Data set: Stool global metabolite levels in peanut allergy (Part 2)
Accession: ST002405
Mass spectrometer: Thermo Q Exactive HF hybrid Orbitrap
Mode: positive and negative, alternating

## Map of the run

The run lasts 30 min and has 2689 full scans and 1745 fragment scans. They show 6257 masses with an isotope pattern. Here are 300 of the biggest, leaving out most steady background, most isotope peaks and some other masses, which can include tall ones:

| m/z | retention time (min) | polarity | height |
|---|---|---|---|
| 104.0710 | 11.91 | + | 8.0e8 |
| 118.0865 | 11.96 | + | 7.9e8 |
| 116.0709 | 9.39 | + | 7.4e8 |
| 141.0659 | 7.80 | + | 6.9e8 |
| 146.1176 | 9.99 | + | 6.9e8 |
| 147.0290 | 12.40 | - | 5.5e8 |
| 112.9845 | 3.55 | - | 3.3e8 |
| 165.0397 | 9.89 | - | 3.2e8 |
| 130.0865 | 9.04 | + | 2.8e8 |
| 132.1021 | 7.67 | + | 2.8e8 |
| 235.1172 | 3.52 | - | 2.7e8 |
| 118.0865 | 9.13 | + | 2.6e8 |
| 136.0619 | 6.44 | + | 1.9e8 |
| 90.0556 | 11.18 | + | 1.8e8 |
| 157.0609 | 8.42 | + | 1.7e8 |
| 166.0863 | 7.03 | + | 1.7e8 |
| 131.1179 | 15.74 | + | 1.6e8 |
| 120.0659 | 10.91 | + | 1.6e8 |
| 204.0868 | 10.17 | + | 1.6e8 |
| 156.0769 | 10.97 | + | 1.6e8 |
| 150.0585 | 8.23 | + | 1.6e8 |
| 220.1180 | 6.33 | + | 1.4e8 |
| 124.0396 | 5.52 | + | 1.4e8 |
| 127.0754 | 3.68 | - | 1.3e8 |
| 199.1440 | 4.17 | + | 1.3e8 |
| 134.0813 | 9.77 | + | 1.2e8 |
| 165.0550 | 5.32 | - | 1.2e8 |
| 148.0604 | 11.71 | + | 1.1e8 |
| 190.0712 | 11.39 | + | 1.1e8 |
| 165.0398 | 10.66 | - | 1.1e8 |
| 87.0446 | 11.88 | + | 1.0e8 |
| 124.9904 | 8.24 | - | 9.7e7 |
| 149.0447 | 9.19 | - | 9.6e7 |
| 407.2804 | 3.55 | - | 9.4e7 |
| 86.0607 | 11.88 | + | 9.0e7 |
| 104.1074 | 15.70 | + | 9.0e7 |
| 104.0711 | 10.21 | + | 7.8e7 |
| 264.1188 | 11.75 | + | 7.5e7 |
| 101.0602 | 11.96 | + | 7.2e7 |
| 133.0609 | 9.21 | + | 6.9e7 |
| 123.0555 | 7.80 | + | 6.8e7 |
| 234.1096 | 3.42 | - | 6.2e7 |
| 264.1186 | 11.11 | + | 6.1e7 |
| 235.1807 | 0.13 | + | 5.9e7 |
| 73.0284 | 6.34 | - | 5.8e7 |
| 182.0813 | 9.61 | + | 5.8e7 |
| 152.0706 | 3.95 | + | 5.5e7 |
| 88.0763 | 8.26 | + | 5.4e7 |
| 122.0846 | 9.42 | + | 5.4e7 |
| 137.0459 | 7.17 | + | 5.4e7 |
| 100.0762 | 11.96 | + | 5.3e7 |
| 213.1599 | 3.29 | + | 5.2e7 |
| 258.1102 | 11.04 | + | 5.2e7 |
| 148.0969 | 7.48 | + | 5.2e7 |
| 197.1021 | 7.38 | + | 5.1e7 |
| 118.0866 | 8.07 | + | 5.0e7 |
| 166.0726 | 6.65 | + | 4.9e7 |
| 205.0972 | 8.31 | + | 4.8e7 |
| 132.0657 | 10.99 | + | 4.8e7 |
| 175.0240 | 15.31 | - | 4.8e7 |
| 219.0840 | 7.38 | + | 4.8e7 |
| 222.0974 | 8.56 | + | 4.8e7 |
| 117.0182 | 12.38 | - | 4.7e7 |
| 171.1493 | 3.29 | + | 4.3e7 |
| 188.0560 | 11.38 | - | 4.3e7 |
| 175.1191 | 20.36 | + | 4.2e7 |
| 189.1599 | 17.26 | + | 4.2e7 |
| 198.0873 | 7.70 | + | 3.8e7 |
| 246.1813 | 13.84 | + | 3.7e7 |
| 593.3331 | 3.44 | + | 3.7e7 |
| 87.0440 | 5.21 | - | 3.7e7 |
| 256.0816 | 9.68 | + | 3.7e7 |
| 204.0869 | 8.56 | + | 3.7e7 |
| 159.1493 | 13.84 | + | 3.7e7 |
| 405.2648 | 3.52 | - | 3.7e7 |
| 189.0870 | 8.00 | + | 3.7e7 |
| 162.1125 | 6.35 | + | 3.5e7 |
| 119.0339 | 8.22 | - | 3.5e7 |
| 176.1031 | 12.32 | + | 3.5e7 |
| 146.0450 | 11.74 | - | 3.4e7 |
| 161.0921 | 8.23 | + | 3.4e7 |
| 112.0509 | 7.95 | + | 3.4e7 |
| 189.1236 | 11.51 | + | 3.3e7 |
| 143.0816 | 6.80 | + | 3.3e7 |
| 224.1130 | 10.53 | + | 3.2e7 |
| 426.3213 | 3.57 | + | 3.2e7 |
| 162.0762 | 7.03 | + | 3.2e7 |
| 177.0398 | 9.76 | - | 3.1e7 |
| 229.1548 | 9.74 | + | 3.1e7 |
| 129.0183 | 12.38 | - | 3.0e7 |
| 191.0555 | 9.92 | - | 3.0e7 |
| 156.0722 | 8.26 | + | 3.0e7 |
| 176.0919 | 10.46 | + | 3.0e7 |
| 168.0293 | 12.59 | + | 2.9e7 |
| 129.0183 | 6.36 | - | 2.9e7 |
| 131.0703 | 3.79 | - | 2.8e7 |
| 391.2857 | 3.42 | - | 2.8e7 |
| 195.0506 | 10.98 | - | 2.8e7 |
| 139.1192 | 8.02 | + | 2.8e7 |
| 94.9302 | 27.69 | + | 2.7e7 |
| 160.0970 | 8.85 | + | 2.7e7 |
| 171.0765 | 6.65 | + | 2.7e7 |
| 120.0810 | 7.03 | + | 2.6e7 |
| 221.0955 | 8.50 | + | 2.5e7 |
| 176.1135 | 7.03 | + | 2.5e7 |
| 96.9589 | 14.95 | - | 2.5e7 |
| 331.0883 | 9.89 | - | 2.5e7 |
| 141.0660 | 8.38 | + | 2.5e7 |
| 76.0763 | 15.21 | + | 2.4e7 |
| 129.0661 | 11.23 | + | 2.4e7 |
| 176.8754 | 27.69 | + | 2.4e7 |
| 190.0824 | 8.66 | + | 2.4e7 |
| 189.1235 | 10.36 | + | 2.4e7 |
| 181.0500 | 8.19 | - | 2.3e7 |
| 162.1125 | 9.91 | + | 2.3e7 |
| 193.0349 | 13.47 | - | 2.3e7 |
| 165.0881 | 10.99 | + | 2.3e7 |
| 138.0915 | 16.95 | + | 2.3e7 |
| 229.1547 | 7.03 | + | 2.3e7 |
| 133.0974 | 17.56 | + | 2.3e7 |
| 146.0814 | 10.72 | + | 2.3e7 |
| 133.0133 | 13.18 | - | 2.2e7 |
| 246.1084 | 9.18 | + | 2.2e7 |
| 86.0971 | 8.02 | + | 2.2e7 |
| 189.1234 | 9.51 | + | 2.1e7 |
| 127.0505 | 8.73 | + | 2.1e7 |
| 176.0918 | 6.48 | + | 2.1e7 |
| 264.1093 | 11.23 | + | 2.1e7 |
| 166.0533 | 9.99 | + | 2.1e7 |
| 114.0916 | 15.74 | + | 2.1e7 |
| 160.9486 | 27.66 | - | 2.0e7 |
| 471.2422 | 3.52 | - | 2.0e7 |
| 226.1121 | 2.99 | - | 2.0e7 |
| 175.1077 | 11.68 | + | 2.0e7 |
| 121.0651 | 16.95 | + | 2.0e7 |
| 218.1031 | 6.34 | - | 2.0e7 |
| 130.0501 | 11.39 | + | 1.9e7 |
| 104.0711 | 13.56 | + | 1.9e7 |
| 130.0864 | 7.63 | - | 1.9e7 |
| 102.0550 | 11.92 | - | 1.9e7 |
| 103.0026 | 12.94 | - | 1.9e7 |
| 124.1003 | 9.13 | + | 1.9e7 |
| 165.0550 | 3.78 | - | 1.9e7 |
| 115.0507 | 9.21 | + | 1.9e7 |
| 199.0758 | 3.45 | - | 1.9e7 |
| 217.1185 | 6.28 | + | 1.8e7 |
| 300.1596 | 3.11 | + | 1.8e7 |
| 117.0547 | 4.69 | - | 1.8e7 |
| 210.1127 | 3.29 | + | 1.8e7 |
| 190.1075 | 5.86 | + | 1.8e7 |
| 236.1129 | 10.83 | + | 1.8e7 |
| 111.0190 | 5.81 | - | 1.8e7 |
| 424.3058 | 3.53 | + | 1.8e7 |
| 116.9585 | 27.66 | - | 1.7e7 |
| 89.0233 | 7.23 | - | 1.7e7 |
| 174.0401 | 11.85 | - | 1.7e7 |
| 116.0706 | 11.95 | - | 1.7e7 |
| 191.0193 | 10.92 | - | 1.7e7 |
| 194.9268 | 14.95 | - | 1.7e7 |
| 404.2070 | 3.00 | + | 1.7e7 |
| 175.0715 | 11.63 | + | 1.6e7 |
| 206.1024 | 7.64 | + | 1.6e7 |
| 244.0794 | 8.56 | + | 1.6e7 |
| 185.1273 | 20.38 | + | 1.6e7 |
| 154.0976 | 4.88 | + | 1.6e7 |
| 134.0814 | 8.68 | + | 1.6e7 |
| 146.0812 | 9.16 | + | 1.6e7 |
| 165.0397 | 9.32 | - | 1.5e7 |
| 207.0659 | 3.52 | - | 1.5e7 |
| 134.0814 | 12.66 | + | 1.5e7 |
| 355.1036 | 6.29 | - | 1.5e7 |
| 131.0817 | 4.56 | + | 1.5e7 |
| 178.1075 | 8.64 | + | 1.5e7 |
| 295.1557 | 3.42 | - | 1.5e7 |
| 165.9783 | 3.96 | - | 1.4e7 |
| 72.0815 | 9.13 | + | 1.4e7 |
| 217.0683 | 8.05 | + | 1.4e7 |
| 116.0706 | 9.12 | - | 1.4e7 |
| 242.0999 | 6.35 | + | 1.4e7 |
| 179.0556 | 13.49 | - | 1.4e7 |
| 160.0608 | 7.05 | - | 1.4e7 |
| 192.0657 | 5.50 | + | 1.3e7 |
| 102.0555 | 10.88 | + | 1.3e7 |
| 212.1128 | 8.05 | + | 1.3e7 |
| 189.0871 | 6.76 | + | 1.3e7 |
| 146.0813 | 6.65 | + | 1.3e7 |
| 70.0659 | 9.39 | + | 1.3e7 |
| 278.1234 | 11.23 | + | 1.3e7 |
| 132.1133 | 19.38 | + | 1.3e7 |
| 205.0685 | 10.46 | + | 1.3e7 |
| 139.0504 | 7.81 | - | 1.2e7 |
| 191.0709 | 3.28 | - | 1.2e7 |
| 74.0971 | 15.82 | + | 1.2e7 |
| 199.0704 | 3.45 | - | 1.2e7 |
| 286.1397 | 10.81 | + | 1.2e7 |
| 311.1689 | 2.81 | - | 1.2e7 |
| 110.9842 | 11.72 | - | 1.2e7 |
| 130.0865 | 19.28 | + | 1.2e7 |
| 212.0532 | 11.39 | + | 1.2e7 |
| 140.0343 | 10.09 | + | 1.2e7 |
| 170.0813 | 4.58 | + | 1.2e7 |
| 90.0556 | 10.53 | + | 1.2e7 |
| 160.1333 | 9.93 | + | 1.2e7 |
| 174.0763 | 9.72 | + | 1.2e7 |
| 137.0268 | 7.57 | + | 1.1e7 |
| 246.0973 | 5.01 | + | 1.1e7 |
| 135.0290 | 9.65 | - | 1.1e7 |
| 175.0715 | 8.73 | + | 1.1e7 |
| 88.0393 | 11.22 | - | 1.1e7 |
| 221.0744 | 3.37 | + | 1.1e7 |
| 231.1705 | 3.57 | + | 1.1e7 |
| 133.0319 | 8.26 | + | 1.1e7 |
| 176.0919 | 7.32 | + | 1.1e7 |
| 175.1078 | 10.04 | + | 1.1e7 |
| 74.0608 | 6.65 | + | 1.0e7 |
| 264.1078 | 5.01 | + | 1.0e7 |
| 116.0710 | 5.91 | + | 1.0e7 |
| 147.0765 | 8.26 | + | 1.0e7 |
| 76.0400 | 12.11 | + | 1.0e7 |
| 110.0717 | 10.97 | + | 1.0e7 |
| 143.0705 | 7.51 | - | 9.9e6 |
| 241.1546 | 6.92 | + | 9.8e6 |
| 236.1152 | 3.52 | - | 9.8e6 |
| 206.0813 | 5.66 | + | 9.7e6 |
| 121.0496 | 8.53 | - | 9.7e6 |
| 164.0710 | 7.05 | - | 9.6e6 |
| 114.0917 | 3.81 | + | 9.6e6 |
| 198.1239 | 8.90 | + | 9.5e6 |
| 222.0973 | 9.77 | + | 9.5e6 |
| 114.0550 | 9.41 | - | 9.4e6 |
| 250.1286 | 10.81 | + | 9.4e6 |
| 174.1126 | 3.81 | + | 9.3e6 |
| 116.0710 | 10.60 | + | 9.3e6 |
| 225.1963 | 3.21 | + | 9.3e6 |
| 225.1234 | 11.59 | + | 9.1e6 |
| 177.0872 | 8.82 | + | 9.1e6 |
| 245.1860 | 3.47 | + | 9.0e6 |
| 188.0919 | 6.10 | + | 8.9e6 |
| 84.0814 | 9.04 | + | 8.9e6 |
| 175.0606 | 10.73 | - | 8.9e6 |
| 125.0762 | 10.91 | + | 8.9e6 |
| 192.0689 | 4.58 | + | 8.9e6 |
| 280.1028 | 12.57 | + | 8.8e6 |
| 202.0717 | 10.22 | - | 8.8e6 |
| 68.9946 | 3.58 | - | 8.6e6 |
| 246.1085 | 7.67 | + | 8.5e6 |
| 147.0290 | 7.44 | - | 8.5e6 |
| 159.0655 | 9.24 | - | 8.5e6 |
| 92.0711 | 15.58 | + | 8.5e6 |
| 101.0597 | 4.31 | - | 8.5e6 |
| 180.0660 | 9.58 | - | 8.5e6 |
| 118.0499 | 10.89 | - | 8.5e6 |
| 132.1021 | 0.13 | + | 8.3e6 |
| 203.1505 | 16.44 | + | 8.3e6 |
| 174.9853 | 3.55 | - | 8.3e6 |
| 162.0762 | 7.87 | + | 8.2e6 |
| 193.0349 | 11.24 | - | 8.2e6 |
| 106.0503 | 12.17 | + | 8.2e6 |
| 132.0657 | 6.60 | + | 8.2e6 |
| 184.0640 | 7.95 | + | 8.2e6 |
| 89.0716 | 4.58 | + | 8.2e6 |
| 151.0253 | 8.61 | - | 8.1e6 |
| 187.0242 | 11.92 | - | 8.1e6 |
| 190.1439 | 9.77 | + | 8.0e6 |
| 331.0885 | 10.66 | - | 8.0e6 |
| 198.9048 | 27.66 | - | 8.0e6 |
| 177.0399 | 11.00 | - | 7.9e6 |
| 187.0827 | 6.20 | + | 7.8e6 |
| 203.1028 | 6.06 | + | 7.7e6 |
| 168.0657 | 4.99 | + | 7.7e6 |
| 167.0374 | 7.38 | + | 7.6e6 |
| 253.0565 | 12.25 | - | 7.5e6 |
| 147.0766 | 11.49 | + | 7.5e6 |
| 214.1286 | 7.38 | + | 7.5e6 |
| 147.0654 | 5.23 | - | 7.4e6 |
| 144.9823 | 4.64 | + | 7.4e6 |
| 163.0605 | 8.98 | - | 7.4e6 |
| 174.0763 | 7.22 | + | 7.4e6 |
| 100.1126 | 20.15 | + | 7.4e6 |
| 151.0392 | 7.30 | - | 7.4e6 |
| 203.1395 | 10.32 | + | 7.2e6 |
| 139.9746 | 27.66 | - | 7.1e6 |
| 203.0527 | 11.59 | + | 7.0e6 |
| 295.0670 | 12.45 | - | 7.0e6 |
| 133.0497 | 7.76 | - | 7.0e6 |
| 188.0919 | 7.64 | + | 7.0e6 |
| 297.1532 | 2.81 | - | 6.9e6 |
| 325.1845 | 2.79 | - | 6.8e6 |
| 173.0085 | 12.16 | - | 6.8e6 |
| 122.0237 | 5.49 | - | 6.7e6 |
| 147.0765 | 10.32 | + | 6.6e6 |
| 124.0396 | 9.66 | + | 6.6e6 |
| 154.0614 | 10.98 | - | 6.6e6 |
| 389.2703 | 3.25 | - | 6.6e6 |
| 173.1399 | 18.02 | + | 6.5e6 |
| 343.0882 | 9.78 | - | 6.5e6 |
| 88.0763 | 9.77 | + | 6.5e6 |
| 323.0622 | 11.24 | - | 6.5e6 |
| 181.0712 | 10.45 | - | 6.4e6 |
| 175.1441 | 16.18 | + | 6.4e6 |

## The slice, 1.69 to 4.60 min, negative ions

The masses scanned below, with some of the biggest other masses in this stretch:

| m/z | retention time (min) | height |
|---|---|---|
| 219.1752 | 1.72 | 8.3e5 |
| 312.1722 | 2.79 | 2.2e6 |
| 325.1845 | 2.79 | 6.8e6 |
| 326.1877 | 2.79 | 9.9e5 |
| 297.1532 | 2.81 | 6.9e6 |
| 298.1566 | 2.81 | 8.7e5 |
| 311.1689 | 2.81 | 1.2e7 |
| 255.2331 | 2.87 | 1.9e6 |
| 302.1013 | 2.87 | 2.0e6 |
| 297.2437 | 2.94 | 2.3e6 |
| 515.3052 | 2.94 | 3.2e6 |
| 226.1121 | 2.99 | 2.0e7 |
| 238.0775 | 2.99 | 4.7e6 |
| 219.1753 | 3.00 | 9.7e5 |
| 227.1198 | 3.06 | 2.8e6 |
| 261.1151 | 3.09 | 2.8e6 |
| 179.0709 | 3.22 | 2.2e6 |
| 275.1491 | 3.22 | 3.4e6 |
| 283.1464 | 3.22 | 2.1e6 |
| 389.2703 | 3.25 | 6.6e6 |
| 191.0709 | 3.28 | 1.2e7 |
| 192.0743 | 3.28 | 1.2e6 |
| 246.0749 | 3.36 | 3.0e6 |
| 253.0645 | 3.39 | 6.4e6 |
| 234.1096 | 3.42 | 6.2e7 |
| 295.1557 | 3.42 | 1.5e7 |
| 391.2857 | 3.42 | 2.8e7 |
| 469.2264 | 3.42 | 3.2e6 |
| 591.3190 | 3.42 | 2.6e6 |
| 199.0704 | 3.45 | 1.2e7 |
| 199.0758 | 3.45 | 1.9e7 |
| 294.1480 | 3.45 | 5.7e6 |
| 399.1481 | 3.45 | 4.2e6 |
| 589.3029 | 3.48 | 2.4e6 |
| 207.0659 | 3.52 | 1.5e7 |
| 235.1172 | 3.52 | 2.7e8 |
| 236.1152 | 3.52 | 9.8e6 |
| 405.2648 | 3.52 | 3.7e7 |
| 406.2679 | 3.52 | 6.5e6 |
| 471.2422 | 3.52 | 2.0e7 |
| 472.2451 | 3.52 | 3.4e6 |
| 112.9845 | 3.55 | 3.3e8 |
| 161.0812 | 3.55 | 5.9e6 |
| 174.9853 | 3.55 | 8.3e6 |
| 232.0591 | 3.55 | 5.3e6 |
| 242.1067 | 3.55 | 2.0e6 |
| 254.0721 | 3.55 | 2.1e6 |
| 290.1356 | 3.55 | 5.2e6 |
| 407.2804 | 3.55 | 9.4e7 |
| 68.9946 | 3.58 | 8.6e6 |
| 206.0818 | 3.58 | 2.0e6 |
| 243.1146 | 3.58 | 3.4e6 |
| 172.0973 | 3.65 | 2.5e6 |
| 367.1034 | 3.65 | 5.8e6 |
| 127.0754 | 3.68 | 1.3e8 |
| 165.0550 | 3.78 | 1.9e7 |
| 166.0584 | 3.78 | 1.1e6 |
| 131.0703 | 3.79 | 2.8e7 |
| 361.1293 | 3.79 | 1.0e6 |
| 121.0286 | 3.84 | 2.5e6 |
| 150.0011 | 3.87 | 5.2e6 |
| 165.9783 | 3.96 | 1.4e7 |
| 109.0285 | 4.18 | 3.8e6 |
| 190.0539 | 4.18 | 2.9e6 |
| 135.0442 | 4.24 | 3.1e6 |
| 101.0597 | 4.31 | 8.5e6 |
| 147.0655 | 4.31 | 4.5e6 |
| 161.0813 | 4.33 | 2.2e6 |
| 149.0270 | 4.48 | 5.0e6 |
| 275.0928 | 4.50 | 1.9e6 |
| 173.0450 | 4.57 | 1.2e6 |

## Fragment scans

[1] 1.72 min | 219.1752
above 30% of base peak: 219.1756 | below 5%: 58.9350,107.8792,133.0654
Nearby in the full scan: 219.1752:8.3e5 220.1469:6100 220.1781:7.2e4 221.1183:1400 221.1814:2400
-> Likely formula C15H24O ([M-H]-, ion C15H23O-).

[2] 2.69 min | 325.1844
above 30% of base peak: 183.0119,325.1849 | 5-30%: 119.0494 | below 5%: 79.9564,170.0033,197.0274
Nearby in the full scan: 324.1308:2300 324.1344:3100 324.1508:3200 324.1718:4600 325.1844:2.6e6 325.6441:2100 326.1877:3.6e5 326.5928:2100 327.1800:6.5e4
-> Likely formula C18H30O3S ([M-H]-, ion C18H29O3S-). Likely class: Benzene and substituted derivatives.
Ranked candidates for C18H30O3S [M-H]-: 4-dodecan-3-ylbenzenesulfonic acid, CCCCCCCCCC(CC)c1ccc(S(=O)(=O)O)cc1 (22%); 4-dodecan-4-ylbenzenesulfonic acid, CCCCCCCCC(CCC)c1ccc(S(=O)(=O)O)cc1 (7%); none of these (71%)
Assigned peaks: 119.0494: C8H7O-; 183.0119: C8H7O3S- (C10H22 lost); 197.0274: C9H9O3S- (C9H20 lost); 325.1849: C18H29O3S- precursor

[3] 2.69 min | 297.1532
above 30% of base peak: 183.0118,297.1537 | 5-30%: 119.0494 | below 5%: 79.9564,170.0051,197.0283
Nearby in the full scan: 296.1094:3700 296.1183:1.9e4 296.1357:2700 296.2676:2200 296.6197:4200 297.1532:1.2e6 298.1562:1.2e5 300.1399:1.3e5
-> Tentatively 4-decan-3-ylbenzenesulfonic acid, CCCCCCCC(CC)c1ccc(S(=O)(=O)O)cc1 or a related isomer (C16H26O3S, [M-H]-). Likely class: Benzene and substituted derivatives.
Ranked candidates for C16H26O3S [M-H]-: 4-decan-3-ylbenzenesulfonic acid, CCCCCCCC(CC)c1ccc(S(=O)(=O)O)cc1 (26%); 4-decan-5-ylbenzenesulfonic acid, CCCCCC(CCCC)c1ccc(S(=O)(=O)O)cc1 (13%); C10-LAS, CCCCCCC(CCC)c1ccc(S(=O)(=O)O)cc1 (10%); 4-decan-2-ylbenzenesulfonic acid, CCCCCCCCC(C)c1ccc(S(=O)(=O)O)cc1 (9%); none of these (42%)
Assigned peaks: 183.0118: C8H7O3S- (C8H18 lost); 197.0283: C9H9O3S- (C7H16 lost); 297.1537: C16H25O3S- precursor

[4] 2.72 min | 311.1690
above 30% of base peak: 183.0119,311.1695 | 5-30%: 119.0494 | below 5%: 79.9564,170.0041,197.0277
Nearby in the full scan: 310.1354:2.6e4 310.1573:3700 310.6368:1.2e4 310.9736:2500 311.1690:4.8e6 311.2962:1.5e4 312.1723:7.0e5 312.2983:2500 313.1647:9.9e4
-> [M-H]-, C17H28O3S, CCCCCCC(CCCC)c1ccc(S(=O)(=O)O)cc1, C11-LAS [level 2] Branching and double-bond position are not determined by this spectrum. Class: Benzene and substituted derivatives.
Assigned peaks: 119.0494: C8H7O- (C9H20O2S lost); 183.0119: C8H7O3S- (C9H20 lost); 197.0277: C9H9O3S- (C8H18 lost); 311.1695: C17H27O3S- precursor

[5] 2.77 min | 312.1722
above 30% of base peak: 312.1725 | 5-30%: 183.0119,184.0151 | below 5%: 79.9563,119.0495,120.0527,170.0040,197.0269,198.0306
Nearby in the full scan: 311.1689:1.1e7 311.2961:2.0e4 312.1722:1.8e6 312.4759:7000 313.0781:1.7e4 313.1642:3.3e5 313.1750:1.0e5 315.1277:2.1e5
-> Composition C17H27O3S-; not identified further. What was isolated is the M+1 isotope of that ion.

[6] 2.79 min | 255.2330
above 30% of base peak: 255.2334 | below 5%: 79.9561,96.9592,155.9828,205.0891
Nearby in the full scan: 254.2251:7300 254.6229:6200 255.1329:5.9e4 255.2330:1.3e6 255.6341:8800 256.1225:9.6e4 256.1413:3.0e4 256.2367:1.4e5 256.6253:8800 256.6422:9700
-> Composition C16H31O2-; not identified further. A better scan would help confirm this.

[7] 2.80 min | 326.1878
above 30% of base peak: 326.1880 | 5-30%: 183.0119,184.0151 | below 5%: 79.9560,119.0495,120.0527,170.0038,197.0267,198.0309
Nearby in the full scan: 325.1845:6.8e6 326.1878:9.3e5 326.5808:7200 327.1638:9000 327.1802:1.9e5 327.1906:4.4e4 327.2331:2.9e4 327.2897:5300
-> Composition C18H29O3S-; not identified further. What was isolated is the M+1 isotope of that ion.

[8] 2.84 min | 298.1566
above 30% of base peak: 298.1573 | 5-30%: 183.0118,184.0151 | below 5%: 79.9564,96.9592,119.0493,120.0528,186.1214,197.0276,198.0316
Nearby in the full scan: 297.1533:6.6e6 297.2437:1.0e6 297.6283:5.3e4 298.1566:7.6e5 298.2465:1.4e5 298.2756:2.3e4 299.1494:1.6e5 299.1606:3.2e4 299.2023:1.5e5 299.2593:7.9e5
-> Composition C16H25O3S-; not identified further. What was isolated is the M+1 isotope of that ion.

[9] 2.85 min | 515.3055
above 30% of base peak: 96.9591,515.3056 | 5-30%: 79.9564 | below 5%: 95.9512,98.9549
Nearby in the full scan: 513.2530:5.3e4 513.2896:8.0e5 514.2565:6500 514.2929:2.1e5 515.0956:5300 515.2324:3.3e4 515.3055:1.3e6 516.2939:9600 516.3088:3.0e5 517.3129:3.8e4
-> Likely formula C27H48O7S ([M-H]-, ion C27H47O7S-).

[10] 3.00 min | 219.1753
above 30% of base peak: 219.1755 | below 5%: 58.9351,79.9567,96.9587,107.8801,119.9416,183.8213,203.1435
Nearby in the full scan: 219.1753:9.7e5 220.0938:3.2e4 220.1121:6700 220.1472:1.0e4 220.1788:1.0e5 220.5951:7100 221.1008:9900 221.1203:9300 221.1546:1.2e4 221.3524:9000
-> Ion formula probably C15H23O-.

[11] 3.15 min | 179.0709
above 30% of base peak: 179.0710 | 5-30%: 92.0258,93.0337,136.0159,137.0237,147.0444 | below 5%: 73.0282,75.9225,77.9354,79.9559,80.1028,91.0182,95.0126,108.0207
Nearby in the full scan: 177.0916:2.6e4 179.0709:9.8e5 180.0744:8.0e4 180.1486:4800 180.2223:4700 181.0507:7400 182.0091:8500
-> Level 4: C10H12O3 | [M-H]-.
Assigned peaks: 136.0159: C7H4O3-•; 137.0237: C7H5O3- (C3H6 lost); 147.0444: C9H7O2- (CH4O lost); 179.0710: C10H11O3- precursor

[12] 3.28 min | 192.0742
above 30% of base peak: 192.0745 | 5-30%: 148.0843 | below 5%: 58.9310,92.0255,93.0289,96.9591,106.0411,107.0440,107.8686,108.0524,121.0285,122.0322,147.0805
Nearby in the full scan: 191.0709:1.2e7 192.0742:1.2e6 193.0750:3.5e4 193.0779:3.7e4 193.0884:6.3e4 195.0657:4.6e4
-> Mass differences fit CO2 to 148.0843. No formula scored well. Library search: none.

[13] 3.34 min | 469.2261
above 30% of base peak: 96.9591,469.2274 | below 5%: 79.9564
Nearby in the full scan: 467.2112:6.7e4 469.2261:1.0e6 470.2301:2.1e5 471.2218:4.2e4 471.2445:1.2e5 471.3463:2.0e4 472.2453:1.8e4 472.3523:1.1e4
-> Likely formula C24H38O7S ([M-H]-, ion C24H37O7S-).

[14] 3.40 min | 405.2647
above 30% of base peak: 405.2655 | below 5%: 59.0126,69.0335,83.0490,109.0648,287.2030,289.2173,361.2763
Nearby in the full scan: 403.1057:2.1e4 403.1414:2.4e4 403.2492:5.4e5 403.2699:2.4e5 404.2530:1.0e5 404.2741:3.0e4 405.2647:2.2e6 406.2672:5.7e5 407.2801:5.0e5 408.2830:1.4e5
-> [M-H]- of C24H38O5; best candidate, uncertain: 3-Dehydrocholic acid, CC(CCC(=O)O)C1CCC2C3C(O)CC4CC(=O)CCC4(C)C3CC(O)C12C.

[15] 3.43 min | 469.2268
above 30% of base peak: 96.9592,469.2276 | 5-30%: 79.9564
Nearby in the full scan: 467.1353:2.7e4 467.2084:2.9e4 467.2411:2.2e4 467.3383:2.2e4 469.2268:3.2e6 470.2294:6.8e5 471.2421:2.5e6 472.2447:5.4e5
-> Likely formula C24H38O7S ([M-H]-, ion C24H37O7S-).

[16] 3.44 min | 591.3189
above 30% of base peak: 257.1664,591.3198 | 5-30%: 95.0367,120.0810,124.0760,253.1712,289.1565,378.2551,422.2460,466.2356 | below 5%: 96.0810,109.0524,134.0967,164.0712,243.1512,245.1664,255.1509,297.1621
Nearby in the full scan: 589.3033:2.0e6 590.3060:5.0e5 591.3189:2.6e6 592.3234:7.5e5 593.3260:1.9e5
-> Likely formula C33H44N4O6 ([M-H]-, ion C33H43N4O6-). Likely class: Tetrapyrroles and derivatives.
Ranked candidates for C33H44N4O6 [M-H]-: Urobilinogen, CCC1=C(C)C(Cc2[nH]c(Cc3[nH]c(CC4NC(=O)C(C)=C4CC)c(C)c3CCC(=O)O)c(CCC(=O)O)c2C)NC1=O (43%); CCC1=C(C)C(Cc2[nH]c(Cc3[nH]c(CC4NC(=O)C(CC)=C4C)c(C)c3CCC(=O)O)c(CCC(=O)O)c2C)NC1=O (6%); none of these (51%)
Assigned peaks: 109.0524: C4H5N4-; 134.0967: C9H12N-; 164.0712: C9H10NO2-; 243.1512: C15H19N2O-; 245.1664: C15H21N2O-; 253.1712: C17H21N2-; 255.1509: C16H19N2O-; 257.1664: C16H21N2O-; 289.1565: C16H21N2O3-; 297.1621: C18H21N2O2-; 378.2551: C24H32N3O-; 422.2460: C25H32N3O3- (C8H11NO3 lost); 466.2356: C26H32N3O5- (C7H11NO lost); 591.3198: C33H43N4O6- precursor

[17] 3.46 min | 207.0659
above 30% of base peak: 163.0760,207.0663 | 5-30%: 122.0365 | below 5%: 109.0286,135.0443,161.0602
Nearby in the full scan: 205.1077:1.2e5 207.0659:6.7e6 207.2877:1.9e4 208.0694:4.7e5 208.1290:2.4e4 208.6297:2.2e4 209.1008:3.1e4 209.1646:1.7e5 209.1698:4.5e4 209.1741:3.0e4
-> Composition C11H11O4-; not identified further.
Assigned peaks: 122.0365: C7H6O2-•; 161.0602: C10H9O2- (CH2O2 lost); 163.0760: C10H11O2- (CO2 lost); 207.0663: C11H11O4- precursor

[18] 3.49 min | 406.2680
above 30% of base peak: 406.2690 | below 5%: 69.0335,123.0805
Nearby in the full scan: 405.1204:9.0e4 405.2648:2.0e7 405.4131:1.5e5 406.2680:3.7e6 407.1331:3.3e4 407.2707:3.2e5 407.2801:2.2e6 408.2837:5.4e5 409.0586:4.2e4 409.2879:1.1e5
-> Composition C24H37O5-; not identified further. What was isolated is the M+1 isotope of that ion.

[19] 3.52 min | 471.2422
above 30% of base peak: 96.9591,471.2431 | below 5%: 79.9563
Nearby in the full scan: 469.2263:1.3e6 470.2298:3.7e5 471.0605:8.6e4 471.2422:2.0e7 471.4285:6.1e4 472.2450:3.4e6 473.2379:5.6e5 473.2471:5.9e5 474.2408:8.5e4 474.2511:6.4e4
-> Ion formula probably C24H39O7S-. A better scan would help confirm this.

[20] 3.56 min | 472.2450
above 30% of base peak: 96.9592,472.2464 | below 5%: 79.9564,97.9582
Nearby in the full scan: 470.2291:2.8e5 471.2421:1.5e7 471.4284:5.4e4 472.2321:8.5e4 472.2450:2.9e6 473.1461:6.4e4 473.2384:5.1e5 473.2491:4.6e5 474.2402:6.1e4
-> Composition C24H39O7S-; not identified further. What was isolated is the M+1 isotope of that ion.

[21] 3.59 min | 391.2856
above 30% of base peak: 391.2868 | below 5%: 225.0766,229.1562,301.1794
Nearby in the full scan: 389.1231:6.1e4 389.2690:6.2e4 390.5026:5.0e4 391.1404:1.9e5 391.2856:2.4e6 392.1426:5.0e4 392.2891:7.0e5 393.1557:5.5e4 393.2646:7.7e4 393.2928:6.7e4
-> Ion formula probably C24H39O4-.

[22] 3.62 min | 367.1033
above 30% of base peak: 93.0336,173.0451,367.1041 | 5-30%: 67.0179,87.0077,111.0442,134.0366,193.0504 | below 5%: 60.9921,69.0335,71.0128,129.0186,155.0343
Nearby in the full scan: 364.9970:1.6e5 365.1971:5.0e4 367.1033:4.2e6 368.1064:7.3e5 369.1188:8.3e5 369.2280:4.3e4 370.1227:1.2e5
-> Tentatively 3-O-Feruloylquinic acid, COc1cc(C=CC(=O)OC2CC(O)(C(=O)O)CC(O)C2O)ccc1O or a related isomer (C17H20O9, [M-H]-). The call may need more than this one scan.
Ranked candidates for C17H20O9 [M-H]-: 3-O-Feruloylquinic acid, COc1cc(C=CC(=O)OC2CC(O)(C(=O)O)CC(O)C2O)ccc1O (27%); 4-Feruloylquinic acid, COc1cc(C=CC(=O)OC2C(O)CC(O)(C(=O)O)CC2O)ccc1O (18%); COc1ccc(C=CC(=O)OC2C(O)CC(O)(C(=O)O)CC2O)cc1O (9%); COc1ccc(C=CC(=O)OC2CC(O)(C(=O)O)CC(O)C2O)cc1O (6%); Methyl chlorogenate, COC(=O)C1(O)CC(O)C(O)C(OC(=O)C=Cc2ccc(O)c(O)c2)C1 (5%); none of these (35%)
Assigned peaks: 134.0366: C8H6O2-•; 155.0343: C7H7O4-; 173.0451: C7H9O5- (C10H10O4 lost); 193.0504: C10H9O4- (C7H10O5 lost); 367.1041: C17H19O9- precursor

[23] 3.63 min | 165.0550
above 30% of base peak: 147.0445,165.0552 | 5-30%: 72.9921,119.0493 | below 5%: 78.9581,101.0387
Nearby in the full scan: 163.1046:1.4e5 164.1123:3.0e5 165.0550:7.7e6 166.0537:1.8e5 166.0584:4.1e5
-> Ion formula probably C9H9O3-. The call may need more than this one scan.
Assigned peaks: 147.0445: C9H7O2- (H2O lost); 165.0552: C9H9O3- precursor

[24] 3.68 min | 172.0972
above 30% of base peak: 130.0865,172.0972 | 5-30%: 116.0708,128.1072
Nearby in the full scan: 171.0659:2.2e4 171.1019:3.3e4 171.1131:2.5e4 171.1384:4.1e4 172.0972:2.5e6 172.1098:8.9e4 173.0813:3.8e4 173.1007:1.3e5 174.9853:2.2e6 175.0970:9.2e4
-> Composition C8H14NO3-; not identified further. Likely class: Carboxylic acids and derivatives. A better scan would help confirm this.
Assigned peaks: 130.0865: C6H12NO2- (C2H2O lost); 172.0972: C8H14NO3- precursor

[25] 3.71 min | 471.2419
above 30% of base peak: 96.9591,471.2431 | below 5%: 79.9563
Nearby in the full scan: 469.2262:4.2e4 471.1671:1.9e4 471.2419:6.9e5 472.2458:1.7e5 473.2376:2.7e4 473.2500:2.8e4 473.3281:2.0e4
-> Composition C24H39O7S-; not identified further. A better scan would help confirm this.

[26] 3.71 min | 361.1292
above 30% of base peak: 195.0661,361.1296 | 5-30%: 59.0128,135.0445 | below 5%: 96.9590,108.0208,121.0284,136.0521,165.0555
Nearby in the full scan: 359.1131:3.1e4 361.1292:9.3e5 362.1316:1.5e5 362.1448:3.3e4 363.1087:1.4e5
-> Likely formula C19H22O7 ([M-H]-, ion C19H21O7-).
Assigned peaks: 135.0445: C8H7O2-; 195.0661: C10H11O4- (C9H10O3 lost); 361.1296: C19H21O7- precursor

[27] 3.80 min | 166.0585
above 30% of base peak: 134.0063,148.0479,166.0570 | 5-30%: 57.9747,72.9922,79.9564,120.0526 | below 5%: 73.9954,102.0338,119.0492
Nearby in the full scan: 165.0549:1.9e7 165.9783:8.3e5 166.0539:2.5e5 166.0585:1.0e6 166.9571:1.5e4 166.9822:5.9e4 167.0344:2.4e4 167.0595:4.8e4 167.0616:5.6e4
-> Mass differences fit H2O to 148.0479. No formula scored well. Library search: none. The spectrum may be mixed.

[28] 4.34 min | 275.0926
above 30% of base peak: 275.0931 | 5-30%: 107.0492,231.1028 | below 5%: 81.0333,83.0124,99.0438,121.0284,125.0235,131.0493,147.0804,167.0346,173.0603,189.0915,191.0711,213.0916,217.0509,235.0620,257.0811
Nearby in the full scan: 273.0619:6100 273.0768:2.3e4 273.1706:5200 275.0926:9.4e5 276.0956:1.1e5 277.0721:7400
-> Likely formula C15H16O5 ([M-H]-, ion C15H15O5-).
Assigned peaks: 167.0346: C8H7O4- (C7H8O lost); 173.0603: C11H9O2- (C4H6O3 lost); 189.0915: C12H13O2- (C3H2O3 lost); 191.0711: C11H11O3- (C4H4O2 lost); 213.0916: C14H13O2- (CH2O3 lost); 217.0509: C12H9O4- (C3H6O lost); 231.1028: C14H15O3- (CO2 lost); 235.0620: C12H11O5- (C3H4 lost); 257.0811: C15H13O4- (H2O lost); 275.0931: C15H15O5- precursor

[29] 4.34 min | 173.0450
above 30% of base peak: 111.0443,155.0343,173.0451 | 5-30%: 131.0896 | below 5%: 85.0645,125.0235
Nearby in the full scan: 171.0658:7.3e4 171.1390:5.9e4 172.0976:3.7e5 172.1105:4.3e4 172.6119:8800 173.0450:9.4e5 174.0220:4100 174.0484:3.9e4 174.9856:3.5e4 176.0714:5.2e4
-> Ion formula probably C7H9O5-.
Ranked candidates for C7H10O5 [M-H]-: 3,4,5-trihydroxycyclohex-2-ene-1-carboxylic acid, O=C(O)C1C=C(O)C(O)C(O)C1 (13%); shikimic acid, O=C(O)C1=CC(O)C(O)C(O)C1 (13%); O=C(O)C1CC(=O)C(O)C(O)C1 (5%); none of these (69%)
Assigned peaks: 155.0343: C7H7O4- (H2O lost); 173.0451: C7H9O5- precursor

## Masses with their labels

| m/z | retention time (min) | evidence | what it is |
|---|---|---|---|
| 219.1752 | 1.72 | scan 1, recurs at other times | probably C15H24O [M-H]- (perhaps background, or a peak's tail) |
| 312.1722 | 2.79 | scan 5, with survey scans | probably an isotope peak of 311.1689 |
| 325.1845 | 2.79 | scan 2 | probably C18H30O3S [M-H]- |
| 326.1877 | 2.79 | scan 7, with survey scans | probably an isotope peak of 325.1845 |
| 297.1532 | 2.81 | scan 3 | tentatively 4-decan-3-ylbenzenesulfonic acid or an isomer, C16H26O3S [M-H]-, usually a lab contaminant |
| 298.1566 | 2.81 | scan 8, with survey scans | probably an isotope peak of 297.1532 |
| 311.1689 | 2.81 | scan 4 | putatively C11-LAS or an isomer, C17H28O3S [M-H]-, usually a lab contaminant |
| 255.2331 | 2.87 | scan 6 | probably C16H31O2- |
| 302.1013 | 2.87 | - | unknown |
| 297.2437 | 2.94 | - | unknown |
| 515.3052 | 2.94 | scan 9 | probably C27H48O7S [M-H]- |
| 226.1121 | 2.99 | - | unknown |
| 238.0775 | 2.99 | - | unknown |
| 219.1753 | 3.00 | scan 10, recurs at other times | tentatively C15H23O- (perhaps background, or a peak's tail) |
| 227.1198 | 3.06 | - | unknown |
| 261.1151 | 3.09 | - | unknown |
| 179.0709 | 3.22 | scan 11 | probably C10H12O3 [M-H]- |
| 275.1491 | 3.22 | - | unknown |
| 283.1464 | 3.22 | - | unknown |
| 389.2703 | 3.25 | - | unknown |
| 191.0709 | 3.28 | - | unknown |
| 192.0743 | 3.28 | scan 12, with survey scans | probably an isotope peak of 191.0709 |
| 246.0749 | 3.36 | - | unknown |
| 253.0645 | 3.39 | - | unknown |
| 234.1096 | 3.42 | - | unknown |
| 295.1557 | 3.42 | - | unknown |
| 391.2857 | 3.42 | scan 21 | tentatively C24H39O4- |
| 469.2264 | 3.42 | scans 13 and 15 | probably C24H38O7S [M-H]- |
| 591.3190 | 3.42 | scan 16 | probably C33H44N4O6 [M-H]- |
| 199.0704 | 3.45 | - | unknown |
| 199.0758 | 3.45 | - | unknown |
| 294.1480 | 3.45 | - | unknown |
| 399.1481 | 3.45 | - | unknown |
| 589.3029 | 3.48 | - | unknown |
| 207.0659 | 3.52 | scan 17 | C11H11O4- |
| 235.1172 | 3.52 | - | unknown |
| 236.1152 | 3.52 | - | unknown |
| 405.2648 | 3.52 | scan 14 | tentatively 3-Dehydrocholic acid, C24H38O5 [M-H]- |
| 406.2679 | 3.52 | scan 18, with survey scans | probably an isotope peak of 405.2648 |
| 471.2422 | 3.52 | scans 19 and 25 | tentatively C24H39O7S- |
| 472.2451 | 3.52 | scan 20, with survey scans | probably an isotope peak of 471.2422 |
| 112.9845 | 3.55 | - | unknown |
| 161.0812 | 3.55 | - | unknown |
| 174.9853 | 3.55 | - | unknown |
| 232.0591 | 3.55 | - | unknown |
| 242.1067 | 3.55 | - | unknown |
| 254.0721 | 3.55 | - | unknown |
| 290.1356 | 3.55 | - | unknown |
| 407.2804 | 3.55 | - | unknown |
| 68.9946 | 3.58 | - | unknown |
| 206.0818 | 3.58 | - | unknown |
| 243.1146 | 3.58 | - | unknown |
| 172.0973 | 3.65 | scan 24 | probably C8H14NO3- |
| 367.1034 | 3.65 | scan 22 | tentatively 3-O-Feruloylquinic acid or an isomer, C17H20O9 [M-H]- |
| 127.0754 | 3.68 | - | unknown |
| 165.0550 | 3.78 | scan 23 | tentatively C9H9O3- |
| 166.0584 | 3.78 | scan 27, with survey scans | probably an isotope peak of 165.0550 |
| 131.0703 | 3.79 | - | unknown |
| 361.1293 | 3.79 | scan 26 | probably C19H22O7 [M-H]- |
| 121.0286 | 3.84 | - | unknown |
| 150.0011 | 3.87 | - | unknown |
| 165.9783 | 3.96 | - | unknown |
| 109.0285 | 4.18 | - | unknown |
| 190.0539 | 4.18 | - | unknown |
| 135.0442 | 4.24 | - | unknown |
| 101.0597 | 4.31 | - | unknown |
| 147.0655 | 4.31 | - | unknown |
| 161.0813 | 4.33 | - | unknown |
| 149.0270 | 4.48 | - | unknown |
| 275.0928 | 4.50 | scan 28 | probably C15H16O5 [M-H]- |
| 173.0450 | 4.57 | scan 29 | tentatively C7H9O5- |